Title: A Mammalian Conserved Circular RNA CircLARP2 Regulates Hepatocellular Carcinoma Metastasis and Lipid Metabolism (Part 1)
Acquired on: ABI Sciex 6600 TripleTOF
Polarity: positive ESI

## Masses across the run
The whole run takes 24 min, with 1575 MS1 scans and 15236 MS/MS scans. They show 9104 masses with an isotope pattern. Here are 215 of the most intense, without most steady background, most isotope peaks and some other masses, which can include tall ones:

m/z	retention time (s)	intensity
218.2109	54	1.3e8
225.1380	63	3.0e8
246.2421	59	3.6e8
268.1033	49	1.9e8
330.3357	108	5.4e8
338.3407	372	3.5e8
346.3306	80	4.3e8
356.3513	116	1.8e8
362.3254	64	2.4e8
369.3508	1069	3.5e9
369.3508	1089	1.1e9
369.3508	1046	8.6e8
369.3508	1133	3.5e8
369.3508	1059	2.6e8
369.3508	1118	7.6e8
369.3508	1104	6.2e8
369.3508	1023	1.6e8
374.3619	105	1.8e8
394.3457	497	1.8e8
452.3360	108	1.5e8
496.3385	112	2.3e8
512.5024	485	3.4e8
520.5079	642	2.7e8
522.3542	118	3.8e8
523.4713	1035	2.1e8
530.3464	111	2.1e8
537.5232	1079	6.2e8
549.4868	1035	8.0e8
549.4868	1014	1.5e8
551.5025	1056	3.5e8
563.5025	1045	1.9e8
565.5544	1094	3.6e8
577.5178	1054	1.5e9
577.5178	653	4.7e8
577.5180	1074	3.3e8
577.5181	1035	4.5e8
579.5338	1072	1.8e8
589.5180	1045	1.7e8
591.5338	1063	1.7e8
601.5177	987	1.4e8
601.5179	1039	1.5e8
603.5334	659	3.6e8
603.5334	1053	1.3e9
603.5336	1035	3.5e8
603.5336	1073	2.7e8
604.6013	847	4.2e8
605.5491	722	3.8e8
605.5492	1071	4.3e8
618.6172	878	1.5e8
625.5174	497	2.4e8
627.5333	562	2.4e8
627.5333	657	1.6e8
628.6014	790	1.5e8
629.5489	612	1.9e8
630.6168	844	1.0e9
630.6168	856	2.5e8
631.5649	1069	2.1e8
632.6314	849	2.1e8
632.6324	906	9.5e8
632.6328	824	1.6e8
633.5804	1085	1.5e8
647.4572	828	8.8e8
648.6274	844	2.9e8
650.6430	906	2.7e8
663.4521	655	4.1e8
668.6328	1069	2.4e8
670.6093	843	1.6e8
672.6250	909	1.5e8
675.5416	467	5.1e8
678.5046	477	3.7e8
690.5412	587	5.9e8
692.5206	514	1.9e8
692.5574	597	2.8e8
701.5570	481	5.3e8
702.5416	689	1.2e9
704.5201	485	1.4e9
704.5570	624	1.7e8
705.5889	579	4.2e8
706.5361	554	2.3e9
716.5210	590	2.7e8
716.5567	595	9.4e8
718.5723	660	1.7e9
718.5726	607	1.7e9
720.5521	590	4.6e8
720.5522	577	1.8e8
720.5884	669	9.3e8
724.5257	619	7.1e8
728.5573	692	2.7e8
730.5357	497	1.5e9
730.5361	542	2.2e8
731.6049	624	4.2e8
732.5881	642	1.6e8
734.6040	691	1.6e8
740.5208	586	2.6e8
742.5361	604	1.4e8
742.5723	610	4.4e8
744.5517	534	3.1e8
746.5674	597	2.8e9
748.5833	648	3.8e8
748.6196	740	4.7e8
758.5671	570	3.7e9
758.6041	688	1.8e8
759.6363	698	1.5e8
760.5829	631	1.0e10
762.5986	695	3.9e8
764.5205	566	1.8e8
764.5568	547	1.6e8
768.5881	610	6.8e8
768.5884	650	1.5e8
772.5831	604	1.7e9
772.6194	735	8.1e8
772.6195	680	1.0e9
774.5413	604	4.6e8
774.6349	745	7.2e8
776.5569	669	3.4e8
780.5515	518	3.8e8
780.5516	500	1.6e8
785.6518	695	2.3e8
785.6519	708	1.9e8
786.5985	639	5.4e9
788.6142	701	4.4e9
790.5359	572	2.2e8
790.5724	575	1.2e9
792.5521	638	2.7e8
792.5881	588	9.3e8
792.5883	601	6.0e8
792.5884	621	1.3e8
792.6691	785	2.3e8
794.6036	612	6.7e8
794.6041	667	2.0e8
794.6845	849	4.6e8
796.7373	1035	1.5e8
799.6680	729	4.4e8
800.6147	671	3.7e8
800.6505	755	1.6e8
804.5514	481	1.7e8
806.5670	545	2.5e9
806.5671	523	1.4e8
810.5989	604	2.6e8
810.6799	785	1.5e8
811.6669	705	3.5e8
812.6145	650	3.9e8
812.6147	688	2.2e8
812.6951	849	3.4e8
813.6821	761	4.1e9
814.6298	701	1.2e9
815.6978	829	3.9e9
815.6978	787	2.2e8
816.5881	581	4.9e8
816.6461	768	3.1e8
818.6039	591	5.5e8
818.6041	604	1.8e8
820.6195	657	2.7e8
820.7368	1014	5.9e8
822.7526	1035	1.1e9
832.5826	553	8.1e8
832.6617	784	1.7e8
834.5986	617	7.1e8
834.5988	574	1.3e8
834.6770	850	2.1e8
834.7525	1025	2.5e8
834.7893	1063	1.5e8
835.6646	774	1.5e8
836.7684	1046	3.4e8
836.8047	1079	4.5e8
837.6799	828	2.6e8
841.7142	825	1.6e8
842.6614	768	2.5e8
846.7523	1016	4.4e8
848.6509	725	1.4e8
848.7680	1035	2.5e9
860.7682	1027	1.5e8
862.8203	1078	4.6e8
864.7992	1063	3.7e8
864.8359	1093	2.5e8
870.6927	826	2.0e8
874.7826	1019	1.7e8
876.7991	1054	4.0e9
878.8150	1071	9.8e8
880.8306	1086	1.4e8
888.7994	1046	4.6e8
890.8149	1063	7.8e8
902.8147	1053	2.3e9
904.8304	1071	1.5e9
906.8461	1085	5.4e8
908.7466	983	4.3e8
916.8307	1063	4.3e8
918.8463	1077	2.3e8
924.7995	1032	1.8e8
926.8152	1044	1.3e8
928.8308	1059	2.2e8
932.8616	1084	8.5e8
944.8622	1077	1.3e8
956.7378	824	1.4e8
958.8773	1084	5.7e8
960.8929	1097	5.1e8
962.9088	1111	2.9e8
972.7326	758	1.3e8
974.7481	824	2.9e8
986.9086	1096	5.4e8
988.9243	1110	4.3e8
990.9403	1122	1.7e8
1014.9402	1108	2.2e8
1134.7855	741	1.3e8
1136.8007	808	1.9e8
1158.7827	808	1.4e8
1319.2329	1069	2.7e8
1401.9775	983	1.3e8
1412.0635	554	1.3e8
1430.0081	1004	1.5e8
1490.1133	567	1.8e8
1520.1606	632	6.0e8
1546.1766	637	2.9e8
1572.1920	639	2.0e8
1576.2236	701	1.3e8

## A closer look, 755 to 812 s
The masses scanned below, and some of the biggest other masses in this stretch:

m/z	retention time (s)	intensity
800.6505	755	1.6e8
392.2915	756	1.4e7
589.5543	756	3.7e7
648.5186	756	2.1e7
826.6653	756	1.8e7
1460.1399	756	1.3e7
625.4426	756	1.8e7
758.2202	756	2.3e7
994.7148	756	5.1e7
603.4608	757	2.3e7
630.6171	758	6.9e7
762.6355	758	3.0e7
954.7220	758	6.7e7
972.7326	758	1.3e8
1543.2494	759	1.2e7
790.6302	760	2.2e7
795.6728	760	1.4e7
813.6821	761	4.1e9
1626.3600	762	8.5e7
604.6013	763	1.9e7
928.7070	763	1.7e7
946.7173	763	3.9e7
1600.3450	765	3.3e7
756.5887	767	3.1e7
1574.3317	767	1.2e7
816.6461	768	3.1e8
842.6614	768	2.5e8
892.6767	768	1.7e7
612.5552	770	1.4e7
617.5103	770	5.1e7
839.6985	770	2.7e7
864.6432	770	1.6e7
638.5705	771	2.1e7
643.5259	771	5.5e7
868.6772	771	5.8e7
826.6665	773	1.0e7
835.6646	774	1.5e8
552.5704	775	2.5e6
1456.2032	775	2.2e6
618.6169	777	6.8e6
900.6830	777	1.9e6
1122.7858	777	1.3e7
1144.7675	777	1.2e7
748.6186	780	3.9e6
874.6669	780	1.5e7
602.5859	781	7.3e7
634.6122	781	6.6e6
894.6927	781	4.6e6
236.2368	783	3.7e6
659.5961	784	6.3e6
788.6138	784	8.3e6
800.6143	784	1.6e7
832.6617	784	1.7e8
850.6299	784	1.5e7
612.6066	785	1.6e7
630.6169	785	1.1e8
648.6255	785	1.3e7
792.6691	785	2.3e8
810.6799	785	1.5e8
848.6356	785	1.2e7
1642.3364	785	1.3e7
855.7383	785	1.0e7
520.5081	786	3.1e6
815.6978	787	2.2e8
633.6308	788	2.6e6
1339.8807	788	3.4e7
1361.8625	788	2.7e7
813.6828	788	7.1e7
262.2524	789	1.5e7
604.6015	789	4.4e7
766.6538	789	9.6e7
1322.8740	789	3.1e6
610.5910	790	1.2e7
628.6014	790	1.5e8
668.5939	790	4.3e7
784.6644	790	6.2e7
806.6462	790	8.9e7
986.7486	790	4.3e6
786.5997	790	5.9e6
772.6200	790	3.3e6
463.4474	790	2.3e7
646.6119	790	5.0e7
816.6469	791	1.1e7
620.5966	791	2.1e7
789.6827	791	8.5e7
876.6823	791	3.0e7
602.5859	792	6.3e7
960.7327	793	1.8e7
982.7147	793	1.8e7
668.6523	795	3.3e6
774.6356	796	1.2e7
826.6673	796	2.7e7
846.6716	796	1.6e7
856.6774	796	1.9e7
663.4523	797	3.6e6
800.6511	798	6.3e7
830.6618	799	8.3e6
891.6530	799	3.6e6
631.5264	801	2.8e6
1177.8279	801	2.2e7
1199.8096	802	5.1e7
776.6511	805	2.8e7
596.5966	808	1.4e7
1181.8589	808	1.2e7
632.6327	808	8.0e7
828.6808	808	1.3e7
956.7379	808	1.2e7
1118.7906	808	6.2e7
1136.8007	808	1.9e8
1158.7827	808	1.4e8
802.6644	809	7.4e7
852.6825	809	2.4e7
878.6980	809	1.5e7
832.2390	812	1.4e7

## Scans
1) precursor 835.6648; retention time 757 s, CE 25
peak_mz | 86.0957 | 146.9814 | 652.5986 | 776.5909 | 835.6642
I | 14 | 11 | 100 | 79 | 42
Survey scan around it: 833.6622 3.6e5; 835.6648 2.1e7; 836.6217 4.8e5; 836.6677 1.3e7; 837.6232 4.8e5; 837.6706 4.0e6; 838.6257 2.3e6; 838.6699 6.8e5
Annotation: The ion is C47H93N2NaO6P+.

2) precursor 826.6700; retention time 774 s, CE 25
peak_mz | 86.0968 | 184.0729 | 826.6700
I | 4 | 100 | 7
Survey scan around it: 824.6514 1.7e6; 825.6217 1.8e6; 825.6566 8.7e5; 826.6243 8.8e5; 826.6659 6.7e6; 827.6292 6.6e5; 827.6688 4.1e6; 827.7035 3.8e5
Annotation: [M+H]+ of PC O-40:3, C48H92NO7P (rule-based lipid annotation).
Fragment ions:
  86.0968 C5H12N+
  184.0729 C5H15NO4P+
  826.6700 C48H93NO7P+ precursor

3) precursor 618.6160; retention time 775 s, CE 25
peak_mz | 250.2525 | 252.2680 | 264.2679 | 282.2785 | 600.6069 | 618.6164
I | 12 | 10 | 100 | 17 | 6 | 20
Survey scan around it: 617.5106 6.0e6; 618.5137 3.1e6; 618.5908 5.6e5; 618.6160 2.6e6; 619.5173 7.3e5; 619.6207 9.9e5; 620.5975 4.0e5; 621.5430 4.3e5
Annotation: C41H80NO2+; most likely C41H81NO3 as [M+H-H2O]+. No structure assigned. Estimated probability 0.99.
Fragment ions:
  250.2525 C17H32N+
  252.2680 C17H34N+
  264.2679 C18H34N+
  282.2785 C18H36NO+
  600.6069 C41H78NO+
  618.6164 C41H80NO2+ precursor

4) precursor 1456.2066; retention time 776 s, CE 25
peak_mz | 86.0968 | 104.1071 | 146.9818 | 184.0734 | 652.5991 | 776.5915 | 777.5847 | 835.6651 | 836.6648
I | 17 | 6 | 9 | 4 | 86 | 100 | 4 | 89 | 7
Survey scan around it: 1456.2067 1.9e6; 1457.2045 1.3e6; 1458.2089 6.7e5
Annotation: Fragments with one fitting formula: 104.1071 C5H14NO+, 86.0968 C5H12N+.

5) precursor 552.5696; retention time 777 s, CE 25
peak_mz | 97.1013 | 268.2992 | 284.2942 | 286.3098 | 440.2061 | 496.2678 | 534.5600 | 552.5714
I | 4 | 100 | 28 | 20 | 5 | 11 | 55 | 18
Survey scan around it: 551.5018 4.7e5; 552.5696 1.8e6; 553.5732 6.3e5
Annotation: C36H74NO2+; most likely C36H73NO2 as [M+H]+. No structure assigned. Estimated probability 0.96.
Fragment ions:
  97.1013 C7H13+
  268.2992 C18H38N+
  284.2942 C18H38NO+
  286.3098 C18H40NO+
  534.5600 C36H72NO+
  552.5714 C36H74NO2+ precursor

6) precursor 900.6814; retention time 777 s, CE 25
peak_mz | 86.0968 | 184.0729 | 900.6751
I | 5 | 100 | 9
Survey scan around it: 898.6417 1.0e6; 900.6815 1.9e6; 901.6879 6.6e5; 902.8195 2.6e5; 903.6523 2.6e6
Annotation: The ion is C54H95NO7P+. Estimated probability 0.93. Class: Glycerophospholipids.
Fragment ions:
  86.0968 C5H12N+
  184.0729 C5H15NO4P+
  900.6751 C54H95NO7P+ precursor

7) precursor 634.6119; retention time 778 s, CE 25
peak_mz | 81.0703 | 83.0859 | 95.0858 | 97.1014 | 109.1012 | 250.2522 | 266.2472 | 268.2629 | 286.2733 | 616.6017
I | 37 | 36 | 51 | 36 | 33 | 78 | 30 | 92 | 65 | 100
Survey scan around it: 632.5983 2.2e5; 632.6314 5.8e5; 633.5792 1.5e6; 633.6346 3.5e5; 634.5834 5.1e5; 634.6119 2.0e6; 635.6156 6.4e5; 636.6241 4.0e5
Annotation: [M+H]+ of Cer 41:2;O2, C41H79NO3. Estimated probability 0.92.
Fragment ions:
  81.0703 C6H9+
  83.0859 C6H11+
  95.0858 C7H11+
  97.1014 C7H13+
  109.1012 C8H13+
  250.2522 C17H32N+
  266.2472 C17H32NO+
  268.2629 C17H34NO+
  286.2733 C17H36NO2+
  616.6017 C41H78NO2+

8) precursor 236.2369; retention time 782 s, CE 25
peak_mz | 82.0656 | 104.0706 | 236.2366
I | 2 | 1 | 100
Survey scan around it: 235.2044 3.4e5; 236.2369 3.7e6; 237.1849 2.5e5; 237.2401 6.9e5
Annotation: The ion is C16H30N+. Estimated probability 0.97.
Fragment ions:
  82.0656 C5H8N+
  236.2366 C16H30N+ precursor

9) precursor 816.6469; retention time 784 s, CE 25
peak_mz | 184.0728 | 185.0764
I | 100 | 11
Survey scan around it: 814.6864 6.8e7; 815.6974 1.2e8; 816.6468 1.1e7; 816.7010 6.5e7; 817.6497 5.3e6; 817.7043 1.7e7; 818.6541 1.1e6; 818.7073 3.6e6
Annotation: C46H91NO8P+; most likely C46H90NO8P as [M+H]+. No structure assigned. Estimated probability 1.00. Class: Glycerophospholipids.
Fragment ions:
  184.0728 C5H15NO4P+

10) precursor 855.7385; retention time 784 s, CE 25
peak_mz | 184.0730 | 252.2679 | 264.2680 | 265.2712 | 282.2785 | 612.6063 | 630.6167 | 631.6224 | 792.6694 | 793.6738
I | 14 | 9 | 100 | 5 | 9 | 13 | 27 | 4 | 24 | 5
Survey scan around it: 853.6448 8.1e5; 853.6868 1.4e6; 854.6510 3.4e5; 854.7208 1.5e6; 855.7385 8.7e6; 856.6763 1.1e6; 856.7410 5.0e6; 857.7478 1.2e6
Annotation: C50H99N2O8+; most likely C50H95NO8 as [M+NH4]+. No structure assigned. Estimated probability 0.91.
Fragment ions:
  252.2679 C17H34N+
  264.2680 C18H34N+
  282.2785 C18H36NO+
  792.6694 C48H90NO7+

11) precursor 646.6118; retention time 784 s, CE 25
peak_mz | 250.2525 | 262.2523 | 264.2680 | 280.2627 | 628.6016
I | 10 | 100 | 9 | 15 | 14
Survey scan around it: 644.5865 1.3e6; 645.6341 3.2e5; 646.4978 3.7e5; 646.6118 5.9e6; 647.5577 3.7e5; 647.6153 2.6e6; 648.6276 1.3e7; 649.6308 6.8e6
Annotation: C42H80NO3+; most likely C42H79NO3 as [M+H]+. No structure assigned. Estimated probability 0.98. Class: Fatty Acyls.
Fragment ions:
  250.2525 C17H32N+
  262.2523 C18H32N+
  264.2680 C18H34N+
  628.6016 C42H78NO2+

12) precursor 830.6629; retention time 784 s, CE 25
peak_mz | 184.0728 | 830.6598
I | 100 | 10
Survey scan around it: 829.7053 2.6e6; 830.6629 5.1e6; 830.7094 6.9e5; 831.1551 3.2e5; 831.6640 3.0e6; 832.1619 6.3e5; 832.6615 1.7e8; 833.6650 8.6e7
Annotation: [M+H]+ of PC 39:1, C47H92NO8P (rule-based lipid annotation). Sum composition; the individual chains are not resolved.
Fragment ions:
  184.0728 C5H15NO4P+
  830.6598 C47H93NO8P+ precursor

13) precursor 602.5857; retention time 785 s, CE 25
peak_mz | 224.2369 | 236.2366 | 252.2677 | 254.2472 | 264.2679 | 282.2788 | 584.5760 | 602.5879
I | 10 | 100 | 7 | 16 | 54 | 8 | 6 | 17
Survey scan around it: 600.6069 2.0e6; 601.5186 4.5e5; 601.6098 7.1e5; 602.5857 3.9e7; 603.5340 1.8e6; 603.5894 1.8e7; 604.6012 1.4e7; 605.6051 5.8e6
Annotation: The ion is C40H76NO2+. Estimated probability 0.98.
Fragment ions:
  224.2369 C15H30N+
  236.2366 C16H30N+
  254.2472 C16H32NO+
  264.2679 C18H34N+
  282.2788 C18H36NO+
  584.5760 C40H74NO+
  602.5879 C40H76NO2+ precursor

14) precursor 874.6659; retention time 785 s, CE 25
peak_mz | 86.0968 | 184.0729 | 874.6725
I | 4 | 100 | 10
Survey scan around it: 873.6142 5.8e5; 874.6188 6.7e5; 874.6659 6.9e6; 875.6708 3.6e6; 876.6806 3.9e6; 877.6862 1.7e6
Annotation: Lipid: PC O-44:7 (C52H92NO7P, [M+H]+).
Fragment ions:
  86.0968 C5H12N+
  184.0729 C5H15NO4P+
  874.6725 C52H93NO7P+ precursor

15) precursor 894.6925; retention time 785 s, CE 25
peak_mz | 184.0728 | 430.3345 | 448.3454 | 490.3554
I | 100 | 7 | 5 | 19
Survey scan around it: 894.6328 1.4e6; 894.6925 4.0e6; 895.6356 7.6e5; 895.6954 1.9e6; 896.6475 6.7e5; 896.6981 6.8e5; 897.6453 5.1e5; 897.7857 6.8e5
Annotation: Level 3: PC 44:4 | C52H96NO8P | [M+H]+. Sum composition; the individual chains are not resolved.
Fragment ions:
  184.0728 C5H15NO4P+

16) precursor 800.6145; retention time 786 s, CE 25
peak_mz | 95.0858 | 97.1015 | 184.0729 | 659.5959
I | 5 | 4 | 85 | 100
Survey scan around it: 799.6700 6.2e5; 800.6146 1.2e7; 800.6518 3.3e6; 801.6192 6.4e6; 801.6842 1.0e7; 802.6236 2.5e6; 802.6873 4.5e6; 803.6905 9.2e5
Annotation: The ion is C45H87NO8P+. Estimated probability 1.00. Class: Glycerophospholipids.
Fragment ions:
  95.0858 C7H11+
  97.1015 C7H13+
  184.0729 C5H15NO4P+
  659.5959 C43H79O4+

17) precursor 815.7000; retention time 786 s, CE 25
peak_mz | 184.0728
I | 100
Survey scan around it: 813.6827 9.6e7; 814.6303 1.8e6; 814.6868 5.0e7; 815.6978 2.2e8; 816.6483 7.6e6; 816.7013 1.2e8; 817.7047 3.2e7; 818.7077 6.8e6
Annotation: [M+H]+ of SM 42:1;O2, C47H95N2O6P. Estimated probability 0.92.
Fragment ions:
  184.0728 C5H15NO4P+

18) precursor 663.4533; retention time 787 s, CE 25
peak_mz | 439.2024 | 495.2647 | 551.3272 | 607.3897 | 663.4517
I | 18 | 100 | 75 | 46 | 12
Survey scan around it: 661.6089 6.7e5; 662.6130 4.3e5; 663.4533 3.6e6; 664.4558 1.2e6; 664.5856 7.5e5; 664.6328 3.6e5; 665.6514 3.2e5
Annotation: C42H63O4P, seen as [M+H]+. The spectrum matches Tris(2,4-di-tert-butylphenyl)phosphate, CC(C)(C)c1ccc(OP(=O)(Oc2ccc(C(C)(C)C)cc2C(C)(C)C)Oc2ccc(C(C)(C)C)cc2C(C)(C)C)c(C(C)(C)C)c1 (MSI level 2). Belongs to Organic acids and derivatives > Organic phosphoric acids and derivatives.
Fragment ions:
  439.2024 C26H32O4P+
  495.2647 C30H40O4P+
  551.3272 C34H48O4P+
  607.3897 C38H56O4P+
  663.4517 C42H64O4P+ precursor

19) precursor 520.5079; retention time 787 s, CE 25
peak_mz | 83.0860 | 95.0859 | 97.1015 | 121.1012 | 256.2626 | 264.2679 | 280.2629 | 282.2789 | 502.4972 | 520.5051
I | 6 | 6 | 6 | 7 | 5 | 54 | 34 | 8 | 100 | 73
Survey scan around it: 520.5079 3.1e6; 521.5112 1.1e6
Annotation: Lipid: Cer 18:1;O2/16:0 (C34H67NO3, [M+H-H2O]+). Double-bond positions are not determined.
Fragment ions:
  83.0860 C6H11+
  95.0859 C7H11+
  97.1015 C7H13+
  121.1012 C9H13+
  264.2679 C18H34N+
  280.2629 C18H34NO+
  282.2789 C18H36NO+
  502.4972 C34H64NO+
  520.5051 C34H66NO2+ precursor

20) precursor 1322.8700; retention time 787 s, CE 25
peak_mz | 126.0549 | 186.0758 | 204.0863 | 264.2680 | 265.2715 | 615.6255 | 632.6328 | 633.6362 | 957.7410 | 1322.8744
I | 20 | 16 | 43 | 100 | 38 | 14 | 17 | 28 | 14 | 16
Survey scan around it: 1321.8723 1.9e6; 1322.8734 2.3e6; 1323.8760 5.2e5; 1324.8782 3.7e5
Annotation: Tentatively GA1 d18:1/24:0, CCCCCCCCCCCCCC=CC(O)C(COC1OC(CO)C(OC2OC(CO)C(OC3OC(CO)C(O)C(OC4OC(CO)C(O)C(O)C4O)C3NC(C)=O)C(O)C2O)C(O)C1O)NC(=O)CCCCCCCCCCCCCCCCCCCCCCC or a related isomer (C68H126N2O23, [M+H-H2O]+). What was isolated is the M+1 isotope of that ion. Estimated probability 0.50.

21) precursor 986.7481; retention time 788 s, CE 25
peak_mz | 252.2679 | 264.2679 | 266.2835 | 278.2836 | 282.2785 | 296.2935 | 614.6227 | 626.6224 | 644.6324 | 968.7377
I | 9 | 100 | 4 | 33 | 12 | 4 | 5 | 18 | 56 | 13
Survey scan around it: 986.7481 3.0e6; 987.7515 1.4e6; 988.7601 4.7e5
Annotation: C55H104NO13+; most likely C55H103NO13 as [M+H]+. No structure assigned. Estimated probability 0.99. Class: Sphingolipids.
Fragment ions:
  252.2679 C17H34N+
  264.2679 C18H34N+
  266.2835 C18H36N+
  278.2836 C19H36N+
  282.2785 C18H36NO+
  614.6227 C42H80NO+
  626.6224 C43H80NO+
  968.7377 C55H102NO12+

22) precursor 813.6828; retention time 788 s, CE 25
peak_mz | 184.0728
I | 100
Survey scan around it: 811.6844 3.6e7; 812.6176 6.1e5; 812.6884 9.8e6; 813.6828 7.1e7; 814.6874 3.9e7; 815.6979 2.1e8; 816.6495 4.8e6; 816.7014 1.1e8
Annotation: C47H94N2O6P+; most likely C47H93N2O6P as [M+H]+. No structure assigned. Estimated probability 0.99. Class: Sphingolipids.
Fragment ions:
  184.0728 C5H15NO4P+

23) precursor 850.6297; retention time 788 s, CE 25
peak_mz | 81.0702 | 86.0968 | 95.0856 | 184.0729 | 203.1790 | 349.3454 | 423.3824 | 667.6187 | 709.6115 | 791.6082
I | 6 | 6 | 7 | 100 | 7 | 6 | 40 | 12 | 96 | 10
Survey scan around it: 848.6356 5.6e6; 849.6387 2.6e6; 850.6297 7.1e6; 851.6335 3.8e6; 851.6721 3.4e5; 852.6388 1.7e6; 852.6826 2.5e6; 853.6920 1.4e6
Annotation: The ion is C49H89NO8P+. Estimated probability 0.99.
Fragment ions:
  81.0702 C6H9+
  86.0968 C5H12N+
  95.0856 C7H11+
  184.0729 C5H15NO4P+
  203.1790 C15H23+
  423.3824 C27H51O3+

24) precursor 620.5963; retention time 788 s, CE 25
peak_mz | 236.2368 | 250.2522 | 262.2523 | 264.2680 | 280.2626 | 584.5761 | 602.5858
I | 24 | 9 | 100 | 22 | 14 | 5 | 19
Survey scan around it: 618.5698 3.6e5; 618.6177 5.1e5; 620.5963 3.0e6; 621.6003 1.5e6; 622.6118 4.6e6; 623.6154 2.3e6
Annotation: C40H78NO3+; most likely C40H77NO3 as [M+H]+. No structure assigned. Estimated probability 0.95.
Fragment ions:
  236.2368 C16H30N+
  250.2522 C17H32N+
  262.2523 C18H32N+
  264.2680 C18H34N+
  584.5761 C40H74NO+
  602.5858 C40H76NO2+

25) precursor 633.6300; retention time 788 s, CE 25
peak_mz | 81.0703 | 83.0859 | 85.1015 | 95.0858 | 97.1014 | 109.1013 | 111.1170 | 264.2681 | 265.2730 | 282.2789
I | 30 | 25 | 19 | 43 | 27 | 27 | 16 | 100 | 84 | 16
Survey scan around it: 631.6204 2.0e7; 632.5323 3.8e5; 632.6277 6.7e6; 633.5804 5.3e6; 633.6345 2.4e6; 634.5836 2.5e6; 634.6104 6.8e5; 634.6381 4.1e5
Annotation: Fragments with one fitting formula: 111.1170 C8H15+, 109.1013 C8H13+, 97.1014 C7H13+, 95.0858 C7H11+, 85.1015 C6H13+, 83.0859 C6H11+, 81.0703 C6H9+. The spectrum may be mixed.

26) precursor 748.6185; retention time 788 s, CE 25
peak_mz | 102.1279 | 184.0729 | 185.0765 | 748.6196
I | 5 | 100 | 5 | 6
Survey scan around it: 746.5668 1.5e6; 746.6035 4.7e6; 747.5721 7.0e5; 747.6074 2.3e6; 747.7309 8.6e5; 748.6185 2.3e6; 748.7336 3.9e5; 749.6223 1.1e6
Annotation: ether phosphatidylcholine; PC O-34:0; C42H86NO7P; [M+H]+.
Fragment ions:
  102.1279 C6H16N+
  184.0729 C5H15NO4P+
  748.6196 C42H87NO7P+ precursor

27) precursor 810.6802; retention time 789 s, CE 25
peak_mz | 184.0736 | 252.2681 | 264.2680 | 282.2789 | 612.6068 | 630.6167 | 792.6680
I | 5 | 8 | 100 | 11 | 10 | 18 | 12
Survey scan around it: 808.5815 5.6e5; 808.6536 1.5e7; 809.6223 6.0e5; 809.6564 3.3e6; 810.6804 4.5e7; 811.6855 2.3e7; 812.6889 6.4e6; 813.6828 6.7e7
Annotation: hexosylceramide; HexCer 18:1;O2/24:1; C48H91NO8; [M+H]+. Double-bond positions are not determined.
Fragment ions:
  252.2681 C17H34N+
  264.2680 C18H34N+
  282.2789 C18H36NO+
  612.6068 C42H78NO+

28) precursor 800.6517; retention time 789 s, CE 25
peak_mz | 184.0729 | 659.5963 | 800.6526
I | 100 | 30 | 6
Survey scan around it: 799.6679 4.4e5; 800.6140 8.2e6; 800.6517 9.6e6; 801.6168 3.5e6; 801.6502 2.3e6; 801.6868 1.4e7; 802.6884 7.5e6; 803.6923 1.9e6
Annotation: Lipid: PC O-38:2 (C46H90NO7P, [M+H]+). Only the total of carbons and double bonds is known.
Fragment ions:
  184.0729 C5H15NO4P+
  659.5963 C43H79O4+
  800.6526 C46H91NO7P+ precursor

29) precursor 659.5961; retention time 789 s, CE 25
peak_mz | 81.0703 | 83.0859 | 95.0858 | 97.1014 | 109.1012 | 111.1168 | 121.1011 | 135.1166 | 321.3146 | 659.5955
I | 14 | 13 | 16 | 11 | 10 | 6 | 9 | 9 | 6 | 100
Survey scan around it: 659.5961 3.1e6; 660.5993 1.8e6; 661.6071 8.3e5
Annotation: Comes out with scan 16, which has this ion among its fragments, so it may be a piece formed before the scan. Without that clue: Best ion formula, uncertain: C43H79O4+.
Fragment ions:
  81.0703 C6H9+
  83.0859 C6H11+
  95.0858 C7H11+
  97.1014 C7H13+
  109.1012 C8H13+
  111.1168 C8H15+
  121.1011 C9H13+
  135.1166 C10H15+
  321.3146 C22H41O+
  659.5955 C43H79O4+ precursor

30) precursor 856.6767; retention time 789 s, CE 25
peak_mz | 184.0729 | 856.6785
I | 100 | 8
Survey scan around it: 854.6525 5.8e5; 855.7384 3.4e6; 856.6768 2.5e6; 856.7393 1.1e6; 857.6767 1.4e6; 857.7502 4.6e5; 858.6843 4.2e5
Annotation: The ion is C49H95NO8P+. Estimated probability 0.99. Class: Glycerophospholipids.
Fragment ions:
  184.0729 C5H15NO4P+
  856.6785 C49H95NO8P+ precursor

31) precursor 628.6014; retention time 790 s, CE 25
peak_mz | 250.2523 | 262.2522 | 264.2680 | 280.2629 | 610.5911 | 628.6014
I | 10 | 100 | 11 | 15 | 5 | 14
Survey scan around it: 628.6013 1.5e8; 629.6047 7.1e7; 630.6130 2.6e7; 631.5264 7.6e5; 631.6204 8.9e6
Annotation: Elutes with scan 11, and the two masses fit one molecule, C42H79NO3, as [M+H]+ there and [M+H-H2O]+ here. That would make the ion C42H78NO2+.
Fragment ions:
  250.2523 C17H32N+
  262.2522 C18H32N+
  264.2680 C18H34N+
  280.2629 C18H34NO+
  610.5911 C42H76NO+
  628.6014 C42H78NO2+ precursor

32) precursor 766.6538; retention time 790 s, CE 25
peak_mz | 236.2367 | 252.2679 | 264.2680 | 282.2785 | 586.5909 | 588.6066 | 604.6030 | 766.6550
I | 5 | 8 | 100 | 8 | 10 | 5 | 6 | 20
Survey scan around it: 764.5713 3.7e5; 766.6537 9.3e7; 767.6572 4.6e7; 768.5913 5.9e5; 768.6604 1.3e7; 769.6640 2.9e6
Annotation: C46H88NO7+; most likely C46H89NO8 as [M+H-H2O]+. No structure assigned. Estimated probability 0.99. Class: Sphingolipids.
Fragment ions:
  236.2367 C16H30N+
  252.2679 C17H34N+
  264.2680 C18H34N+
  282.2785 C18H36NO+
  586.5909 C40H76NO+
  588.6066 C40H78NO+
  604.6030 C40H78NO2+
  766.6550 C46H88NO7+ precursor

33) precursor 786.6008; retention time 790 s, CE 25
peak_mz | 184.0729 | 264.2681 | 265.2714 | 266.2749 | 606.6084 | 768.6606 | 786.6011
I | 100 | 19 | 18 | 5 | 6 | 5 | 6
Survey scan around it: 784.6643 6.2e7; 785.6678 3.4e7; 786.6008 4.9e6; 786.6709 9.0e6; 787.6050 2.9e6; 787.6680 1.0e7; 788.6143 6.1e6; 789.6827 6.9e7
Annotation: The ion is C44H85NO8P+. Estimated probability 1.00. Class: Glycerophospholipids.
Fragment ions:
  184.0729 C5H15NO4P+
  264.2681 C18H34N+
  786.6011 C44H85NO8P+ precursor

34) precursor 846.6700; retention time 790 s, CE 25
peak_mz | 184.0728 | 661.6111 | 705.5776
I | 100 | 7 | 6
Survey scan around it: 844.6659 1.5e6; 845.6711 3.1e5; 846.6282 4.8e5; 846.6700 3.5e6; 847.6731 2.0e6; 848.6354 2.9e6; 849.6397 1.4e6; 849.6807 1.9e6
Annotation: The ion is C49H94NNaO6P+. Another ion of the same compound would help confirm this. Estimated probability 0.93.

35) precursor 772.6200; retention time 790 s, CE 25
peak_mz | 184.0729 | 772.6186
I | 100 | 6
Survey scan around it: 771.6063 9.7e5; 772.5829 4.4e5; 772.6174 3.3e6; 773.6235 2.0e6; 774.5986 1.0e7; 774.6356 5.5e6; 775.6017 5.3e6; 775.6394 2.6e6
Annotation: [M+H]+ of PC O-36:2, C44H86NO7P. Estimated probability 0.96.
Fragment ions:
  184.0729 C5H15NO4P+
  772.6186 C44H87NO7P+ precursor

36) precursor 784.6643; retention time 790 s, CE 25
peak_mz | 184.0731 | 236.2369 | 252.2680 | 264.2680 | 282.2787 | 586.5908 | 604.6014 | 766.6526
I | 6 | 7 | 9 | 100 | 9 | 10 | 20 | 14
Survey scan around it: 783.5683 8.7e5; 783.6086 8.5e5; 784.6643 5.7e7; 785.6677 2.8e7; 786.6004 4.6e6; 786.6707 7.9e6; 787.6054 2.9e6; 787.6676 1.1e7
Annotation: Comes out with scan 32, and the two masses fit one molecule, C46H89NO8, as [M+H-H2O]+ there and [M+H]+ here. The fragments point to hexosylceramide: HexCer 18:1;O2/22:0, C46H89NO8, [M+H]+.
Fragment ions:
  236.2369 C16H30N+
  252.2680 C17H34N+
  264.2680 C18H34N+
  282.2787 C18H36NO+
  604.6014 C40H78NO2+

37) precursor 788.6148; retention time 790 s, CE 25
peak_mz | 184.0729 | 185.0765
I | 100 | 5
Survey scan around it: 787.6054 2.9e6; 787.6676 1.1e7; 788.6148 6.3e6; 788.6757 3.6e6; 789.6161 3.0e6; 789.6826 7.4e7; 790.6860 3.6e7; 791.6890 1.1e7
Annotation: C44H87NO8P+; most likely C44H86NO8P as [M+H]+. No structure assigned. Estimated probability 0.99.
Fragment ions:
  184.0729 C5H15NO4P+

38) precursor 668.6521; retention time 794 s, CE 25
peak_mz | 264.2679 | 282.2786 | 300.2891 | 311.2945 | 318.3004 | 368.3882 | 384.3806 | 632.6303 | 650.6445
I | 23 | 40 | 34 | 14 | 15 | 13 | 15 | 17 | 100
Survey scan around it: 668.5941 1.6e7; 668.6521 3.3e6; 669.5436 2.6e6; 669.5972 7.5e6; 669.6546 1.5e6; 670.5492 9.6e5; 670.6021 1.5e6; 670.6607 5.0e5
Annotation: C42H86NO4+; most likely C42H85NO4 as [M+H]+. No structure assigned. Estimated probability 0.98. Class: Sphingolipids.
Fragment ions:
  264.2679 C18H34N+
  282.2786 C18H36NO+
  300.2891 C18H38NO2+
  311.2945 C20H39O2+
  318.3004 C18H40NO3+
  368.3882 C24H50NO+
  650.6445 C42H84NO3+

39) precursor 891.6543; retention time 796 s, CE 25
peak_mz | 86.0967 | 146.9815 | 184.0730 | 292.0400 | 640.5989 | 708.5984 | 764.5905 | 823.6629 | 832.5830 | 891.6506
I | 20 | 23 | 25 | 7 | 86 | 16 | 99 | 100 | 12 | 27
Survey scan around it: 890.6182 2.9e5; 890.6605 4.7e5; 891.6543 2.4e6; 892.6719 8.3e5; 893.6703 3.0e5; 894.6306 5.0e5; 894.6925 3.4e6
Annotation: Neutral losses: C3H9N to 832.5830. Fragments with one fitting formula: 86.0967 C5H12N+.

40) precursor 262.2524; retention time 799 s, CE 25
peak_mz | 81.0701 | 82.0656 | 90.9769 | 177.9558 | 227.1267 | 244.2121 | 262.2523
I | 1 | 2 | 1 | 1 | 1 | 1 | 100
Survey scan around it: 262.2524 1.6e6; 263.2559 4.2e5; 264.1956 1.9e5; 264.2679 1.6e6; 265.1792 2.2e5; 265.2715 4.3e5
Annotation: This mass peaks at the same time as that of scan 11, whose fragments include this mass, so it may be a piece formed before the scan. Going by this scan only: The ion is C18H32N+. A better scan would help confirm this.

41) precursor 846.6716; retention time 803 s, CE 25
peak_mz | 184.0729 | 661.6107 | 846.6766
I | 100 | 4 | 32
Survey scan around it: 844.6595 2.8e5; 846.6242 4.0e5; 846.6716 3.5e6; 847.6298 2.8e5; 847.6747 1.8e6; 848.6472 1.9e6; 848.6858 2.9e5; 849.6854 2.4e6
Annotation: Best ion formula, uncertain: C49H94NNaO6P+. Another ion of the same compound would help confirm this. Estimated probability 0.81.

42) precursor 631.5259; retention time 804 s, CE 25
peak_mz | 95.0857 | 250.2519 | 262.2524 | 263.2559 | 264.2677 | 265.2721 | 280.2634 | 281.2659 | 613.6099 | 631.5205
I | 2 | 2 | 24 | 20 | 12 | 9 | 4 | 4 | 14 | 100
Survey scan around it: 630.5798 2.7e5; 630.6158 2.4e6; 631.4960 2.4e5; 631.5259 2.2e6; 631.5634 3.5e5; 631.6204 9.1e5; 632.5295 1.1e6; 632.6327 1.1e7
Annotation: Fragments with one fitting formula: 95.0857 C7H11+.

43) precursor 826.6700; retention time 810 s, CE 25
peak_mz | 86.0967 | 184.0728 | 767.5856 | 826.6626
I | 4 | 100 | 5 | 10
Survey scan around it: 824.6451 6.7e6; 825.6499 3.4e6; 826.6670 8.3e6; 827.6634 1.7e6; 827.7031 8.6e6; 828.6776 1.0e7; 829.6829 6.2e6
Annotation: Lipid: PC O-40:3 (C48H92NO7P, [M+H]+). Only the total of carbons and double bonds is known.
Fragment ions:
  86.0967 C5H12N+
  184.0728 C5H15NO4P+
  826.6626 C48H93NO7P+ precursor

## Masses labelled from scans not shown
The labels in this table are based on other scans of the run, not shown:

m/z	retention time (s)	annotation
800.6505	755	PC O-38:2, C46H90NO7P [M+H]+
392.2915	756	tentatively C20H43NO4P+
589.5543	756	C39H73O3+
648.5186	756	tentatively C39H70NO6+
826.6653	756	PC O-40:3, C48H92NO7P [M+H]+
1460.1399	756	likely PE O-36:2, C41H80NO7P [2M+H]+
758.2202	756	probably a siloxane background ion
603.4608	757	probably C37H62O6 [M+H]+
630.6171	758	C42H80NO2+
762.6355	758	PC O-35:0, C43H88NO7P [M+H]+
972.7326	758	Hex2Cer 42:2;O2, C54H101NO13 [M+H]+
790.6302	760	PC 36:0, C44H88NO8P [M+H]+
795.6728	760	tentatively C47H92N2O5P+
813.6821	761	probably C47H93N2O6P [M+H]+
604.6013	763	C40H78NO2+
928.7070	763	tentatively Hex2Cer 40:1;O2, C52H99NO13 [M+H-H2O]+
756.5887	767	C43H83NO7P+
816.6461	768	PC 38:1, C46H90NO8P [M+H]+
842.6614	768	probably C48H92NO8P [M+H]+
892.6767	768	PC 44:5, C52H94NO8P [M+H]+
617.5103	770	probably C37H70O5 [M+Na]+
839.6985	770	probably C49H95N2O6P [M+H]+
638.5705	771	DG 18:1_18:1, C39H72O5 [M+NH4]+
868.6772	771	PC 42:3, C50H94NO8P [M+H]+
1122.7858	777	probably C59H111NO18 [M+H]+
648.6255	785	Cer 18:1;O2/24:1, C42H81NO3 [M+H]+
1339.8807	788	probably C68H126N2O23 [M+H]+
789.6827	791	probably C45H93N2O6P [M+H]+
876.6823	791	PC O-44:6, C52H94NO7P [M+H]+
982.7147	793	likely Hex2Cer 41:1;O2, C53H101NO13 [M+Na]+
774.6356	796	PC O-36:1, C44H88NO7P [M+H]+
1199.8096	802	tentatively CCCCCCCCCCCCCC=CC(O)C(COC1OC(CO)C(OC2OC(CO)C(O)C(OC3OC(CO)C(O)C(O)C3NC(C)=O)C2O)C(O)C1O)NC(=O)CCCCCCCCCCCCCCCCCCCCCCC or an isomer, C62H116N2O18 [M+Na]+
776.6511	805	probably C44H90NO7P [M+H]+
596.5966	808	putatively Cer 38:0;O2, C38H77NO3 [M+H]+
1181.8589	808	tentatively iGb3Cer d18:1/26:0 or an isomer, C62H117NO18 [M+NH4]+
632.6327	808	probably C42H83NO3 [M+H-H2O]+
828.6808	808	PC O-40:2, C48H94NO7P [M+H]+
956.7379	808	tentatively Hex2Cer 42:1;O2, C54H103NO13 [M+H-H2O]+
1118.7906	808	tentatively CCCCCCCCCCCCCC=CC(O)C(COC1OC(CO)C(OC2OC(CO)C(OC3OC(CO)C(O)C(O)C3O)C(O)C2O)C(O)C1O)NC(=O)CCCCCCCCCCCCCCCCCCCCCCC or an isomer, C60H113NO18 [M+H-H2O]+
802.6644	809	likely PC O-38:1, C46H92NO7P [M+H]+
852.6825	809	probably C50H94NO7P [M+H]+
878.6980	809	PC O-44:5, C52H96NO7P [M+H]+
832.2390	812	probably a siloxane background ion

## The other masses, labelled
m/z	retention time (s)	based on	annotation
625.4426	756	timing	probably [M+Na]+ of the molecule that gives 603.4608 (C37H62O6)
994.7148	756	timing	probably [M+Na]+ of the molecule that gives 972.7326 (Hex2Cer 42:2;O2)
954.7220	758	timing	probably [M+H-H2O]+ of the molecule that gives 972.7326 (Hex2Cer 42:2;O2)
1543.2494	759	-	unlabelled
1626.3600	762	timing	probably [2M+H]+ of the molecule that gives 813.6821 (C47H93N2O6P)
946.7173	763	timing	probably [M+H]+ of the molecule that gives 928.7070 (tentatively Hex2Cer 40:1;O2)
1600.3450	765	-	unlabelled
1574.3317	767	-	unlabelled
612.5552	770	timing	probably [M+NH4]+ of the molecule that gives 617.5103 (C37H70O5)
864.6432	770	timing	probably [M+Na]+ of the molecule that gives 842.6614 (C48H92NO8P)
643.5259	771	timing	probably [M+Na]+ of the molecule that gives 638.5705 (DG 18:1_18:1)
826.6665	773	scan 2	PC O-40:3, C48H92NO7P [M+H]+
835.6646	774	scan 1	probably C47H93N2NaO6P+
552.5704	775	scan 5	probably C36H73NO2 [M+H]+
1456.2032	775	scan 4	unlabelled
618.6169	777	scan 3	probably C41H81NO3 [M+H-H2O]+
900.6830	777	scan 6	C54H95NO7P+
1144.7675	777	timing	probably [M+Na]+ of the molecule that gives 1122.7858 (C59H111NO18)
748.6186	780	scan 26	PC O-34:0, C42H86NO7P [M+H]+
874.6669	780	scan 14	PC O-44:7, C52H92NO7P [M+H]+
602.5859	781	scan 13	C40H76NO2+
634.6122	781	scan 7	Cer 41:2;O2, C41H79NO3 [M+H]+
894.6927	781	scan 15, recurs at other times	PC 44:4, C52H96NO8P [M+H]+ (perhaps background, or a peak's tail)
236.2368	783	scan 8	C16H30N+
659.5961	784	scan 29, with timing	C43H79O4+, probably an in-source fragment of the molecule that gives 800.6143 (C45H87NO8P+)
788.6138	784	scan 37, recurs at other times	probably C44H86NO8P [M+H]+ (perhaps background, or a peak's tail)
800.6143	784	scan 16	C45H87NO8P+
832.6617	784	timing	probably [M+Na]+ of the molecule that gives 810.6799 (HexCer 18:1;O2/24:1)
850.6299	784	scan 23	C49H89NO8P+
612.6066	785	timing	probably [M+H-2H2O]+ of the molecule that gives 648.6255 (Cer 18:1;O2/24:1)
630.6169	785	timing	probably [M+H-H2O]+ of the molecule that gives 648.6255 (Cer 18:1;O2/24:1)
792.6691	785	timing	probably [M+H-H2O]+ of the molecule that gives 810.6799 (HexCer 18:1;O2/24:1)
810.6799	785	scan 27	HexCer 18:1;O2/24:1, C48H91NO8 [M+H]+
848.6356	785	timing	probably [M+K]+ of the molecule that gives 810.6799 (HexCer 18:1;O2/24:1)
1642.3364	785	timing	probably [2M+Na]+ of the molecule that gives 810.6799 (HexCer 18:1;O2/24:1)
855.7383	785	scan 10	probably C50H95NO8 [M+NH4]+
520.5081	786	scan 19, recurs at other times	Cer 18:1;O2/16:0, C34H67NO3 [M+H-H2O]+ (perhaps background, or a peak's tail)
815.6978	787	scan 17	SM 42:1;O2, C47H95N2O6P [M+H]+
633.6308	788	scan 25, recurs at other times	unlabelled (perhaps background, or a peak's tail)
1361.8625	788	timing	probably [M+Na]+ of the molecule that gives 1339.8807 (C68H126N2O23)
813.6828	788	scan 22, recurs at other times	probably C47H93N2O6P [M+H]+ (perhaps background, or a peak's tail)
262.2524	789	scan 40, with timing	C18H32N+, probably an in-source fragment of the molecule that gives 646.6119 (C42H79NO3)
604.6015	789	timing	probably an in-source fragment of the molecule that gives 784.6644 (HexCer 18:1;O2/22:0)
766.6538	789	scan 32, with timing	probably [M+H-H2O]+ of the molecule that gives 784.6644 (HexCer 18:1;O2/22:0)
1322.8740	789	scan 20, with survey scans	probably an isotope peak of 1321.8689
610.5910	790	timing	probably [M+H-2H2O]+ of the molecule that gives 646.6119 (C42H79NO3)
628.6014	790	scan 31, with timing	probably [M+H-H2O]+ of the molecule that gives 646.6119 (C42H79NO3)
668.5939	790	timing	probably [M+Na]+ of the molecule that gives 646.6119 (C42H79NO3)
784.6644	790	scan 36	HexCer 18:1;O2/22:0, C46H89NO8 [M+H]+
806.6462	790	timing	probably [M+Na]+ of the molecule that gives 784.6644 (HexCer 18:1;O2/22:0)
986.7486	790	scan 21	probably C55H103NO13 [M+H]+
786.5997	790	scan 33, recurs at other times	C44H85NO8P+ (perhaps background, or a peak's tail)
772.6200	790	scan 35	PC O-36:2, C44H86NO7P [M+H]+
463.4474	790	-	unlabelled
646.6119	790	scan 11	probably C42H79NO3 [M+H]+
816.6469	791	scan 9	probably C46H90NO8P [M+H]+
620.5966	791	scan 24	probably C40H77NO3 [M+H]+
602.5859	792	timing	probably [M+H-H2O]+ of the molecule that gives 620.5966 (C40H77NO3)
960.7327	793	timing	probably [M+H]+ of the molecule that gives 982.7147 (likely Hex2Cer 41:1;O2)
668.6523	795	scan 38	probably C42H85NO4 [M+H]+
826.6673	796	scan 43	PC O-40:3, C48H92NO7P [M+H]+
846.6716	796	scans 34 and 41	probably C49H94NNaO6P+
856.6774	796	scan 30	C49H95NO8P+
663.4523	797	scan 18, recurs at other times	putatively Tris(2,4-di-tert-butylphenyl)phosphate, C42H63O4P [M+H]+, usually a lab contaminant (perhaps background, or a peak's tail)
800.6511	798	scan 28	PC O-38:2, C46H90NO7P [M+H]+
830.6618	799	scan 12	PC 39:1, C47H92NO8P [M+H]+
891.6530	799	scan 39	unlabelled
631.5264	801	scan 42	unlabelled
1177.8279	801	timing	probably [M+H]+ of the molecule that gives 1199.8096 (C62H116N2O18)
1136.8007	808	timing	probably [M+H]+ of the molecule that gives 1118.7906 (C60H113NO18)
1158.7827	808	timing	probably [M+Na]+ of the molecule that gives 1118.7906 (C60H113NO18)

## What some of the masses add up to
- At 757 s, 2 masses probably come from one molecule, C37H62O6: 603.4608 [M+H]+ and 625.4426 [M+Na]+.
- At 758 s, 3 masses probably come from one molecule, Hex2Cer 42:2;O2 (C54H101NO13): 972.7326 [M+H]+, 994.7148 [M+Na]+ and 954.7220 [M+H-H2O]+.
- At 761 s, 2 masses probably come from one molecule, C47H93N2O6P: 813.6821 [M+H]+ and 1626.3600 [2M+H]+.
- At 763 s, 2 masses probably come from one molecule, tentatively Hex2Cer 40:1;O2 (C52H99NO13): 928.7070 [M+H-H2O]+ and 946.7173 [M+H]+.
- At 768 s, 2 masses probably come from one molecule, C48H92NO8P: 842.6614 [M+H]+ and 864.6432 [M+Na]+.
- At 770 s, 2 masses probably come from one molecule, C37H70O5: 617.5103 [M+Na]+ and 612.5552 [M+NH4]+.
- At 771 s, 2 masses probably come from one molecule, DG 18:1_18:1 (C39H72O5): 638.5705 [M+NH4]+ and 643.5259 [M+Na]+.
- At 777 s, 2 masses probably come from one molecule, C59H111NO18: 1122.7858 [M+H]+ and 1144.7675 [M+Na]+.
- At 785 s, 5 masses probably come from one molecule, HexCer 18:1;O2/24:1 (C48H91NO8): 810.6799 [M+H]+, 832.6617 [M+Na]+, 848.6356 [M+K]+, 792.6691 [M+H-H2O]+ and 1642.3364 [2M+Na]+.
- At 785 s, 3 masses probably come from one molecule, Cer 18:1;O2/24:1 (C42H81NO3): 648.6255 [M+H]+, 630.6169 [M+H-H2O]+ and 612.6066 [M+H-2H2O]+.
- At 788 s, 2 masses probably come from one molecule, C68H126N2O23: 1339.8807 [M+H]+ and 1361.8625 [M+Na]+.
- At 790 s, 4 masses probably come from one molecule, HexCer 18:1;O2/22:0 (C46H89NO8): 784.6644 [M+H]+, 806.6462 [M+Na]+, 766.6538 [M+H-H2O]+ and 604.6015 fragment.
- At 790 s, 5 masses probably come from one molecule, C42H79NO3: 646.6119 [M+H]+, 668.5939 [M+Na]+, 628.6014 [M+H-H2O]+, 610.5910 [M+H-2H2O]+ and 262.2524 fragment.
- At 791 s, 2 masses probably come from one molecule, C40H77NO3: 620.5966 [M+H]+ and 602.5859 [M+H-H2O]+.
- At 793 s, 2 masses probably come from one molecule, likely Hex2Cer 41:1;O2 (C53H101NO13): 982.7147 [M+Na]+ and 960.7327 [M+H]+.
- At 802 s, 2 masses probably come from one molecule, tentatively CCCCCCCCCCCCCC=CC(O)C(COC1OC(CO)C(OC2OC(CO)C(O)C(OC3OC(CO)C(O)C(O)C3NC(C)=O)C2O)C(O)C1O)NC(=O)CCCCCCCCCCCCCCCCCCCCCCC or an isomer (C62H116N2O18): 1199.8096 [M+Na]+ and 1177.8279 [M+H]+.
- At 808 s, 3 masses probably come from one molecule, tentatively CCCCCCCCCCCCCC=CC(O)C(COC1OC(CO)C(OC2OC(CO)C(OC3OC(CO)C(O)C(O)C3O)C(O)C2O)C(O)C1O)NC(=O)CCCCCCCCCCCCCCCCCCCCCCC or an isomer (C60H113NO18): 1118.7906 [M+H-H2O]+, 1136.8007 [M+H]+ and 1158.7827 [M+Na]+.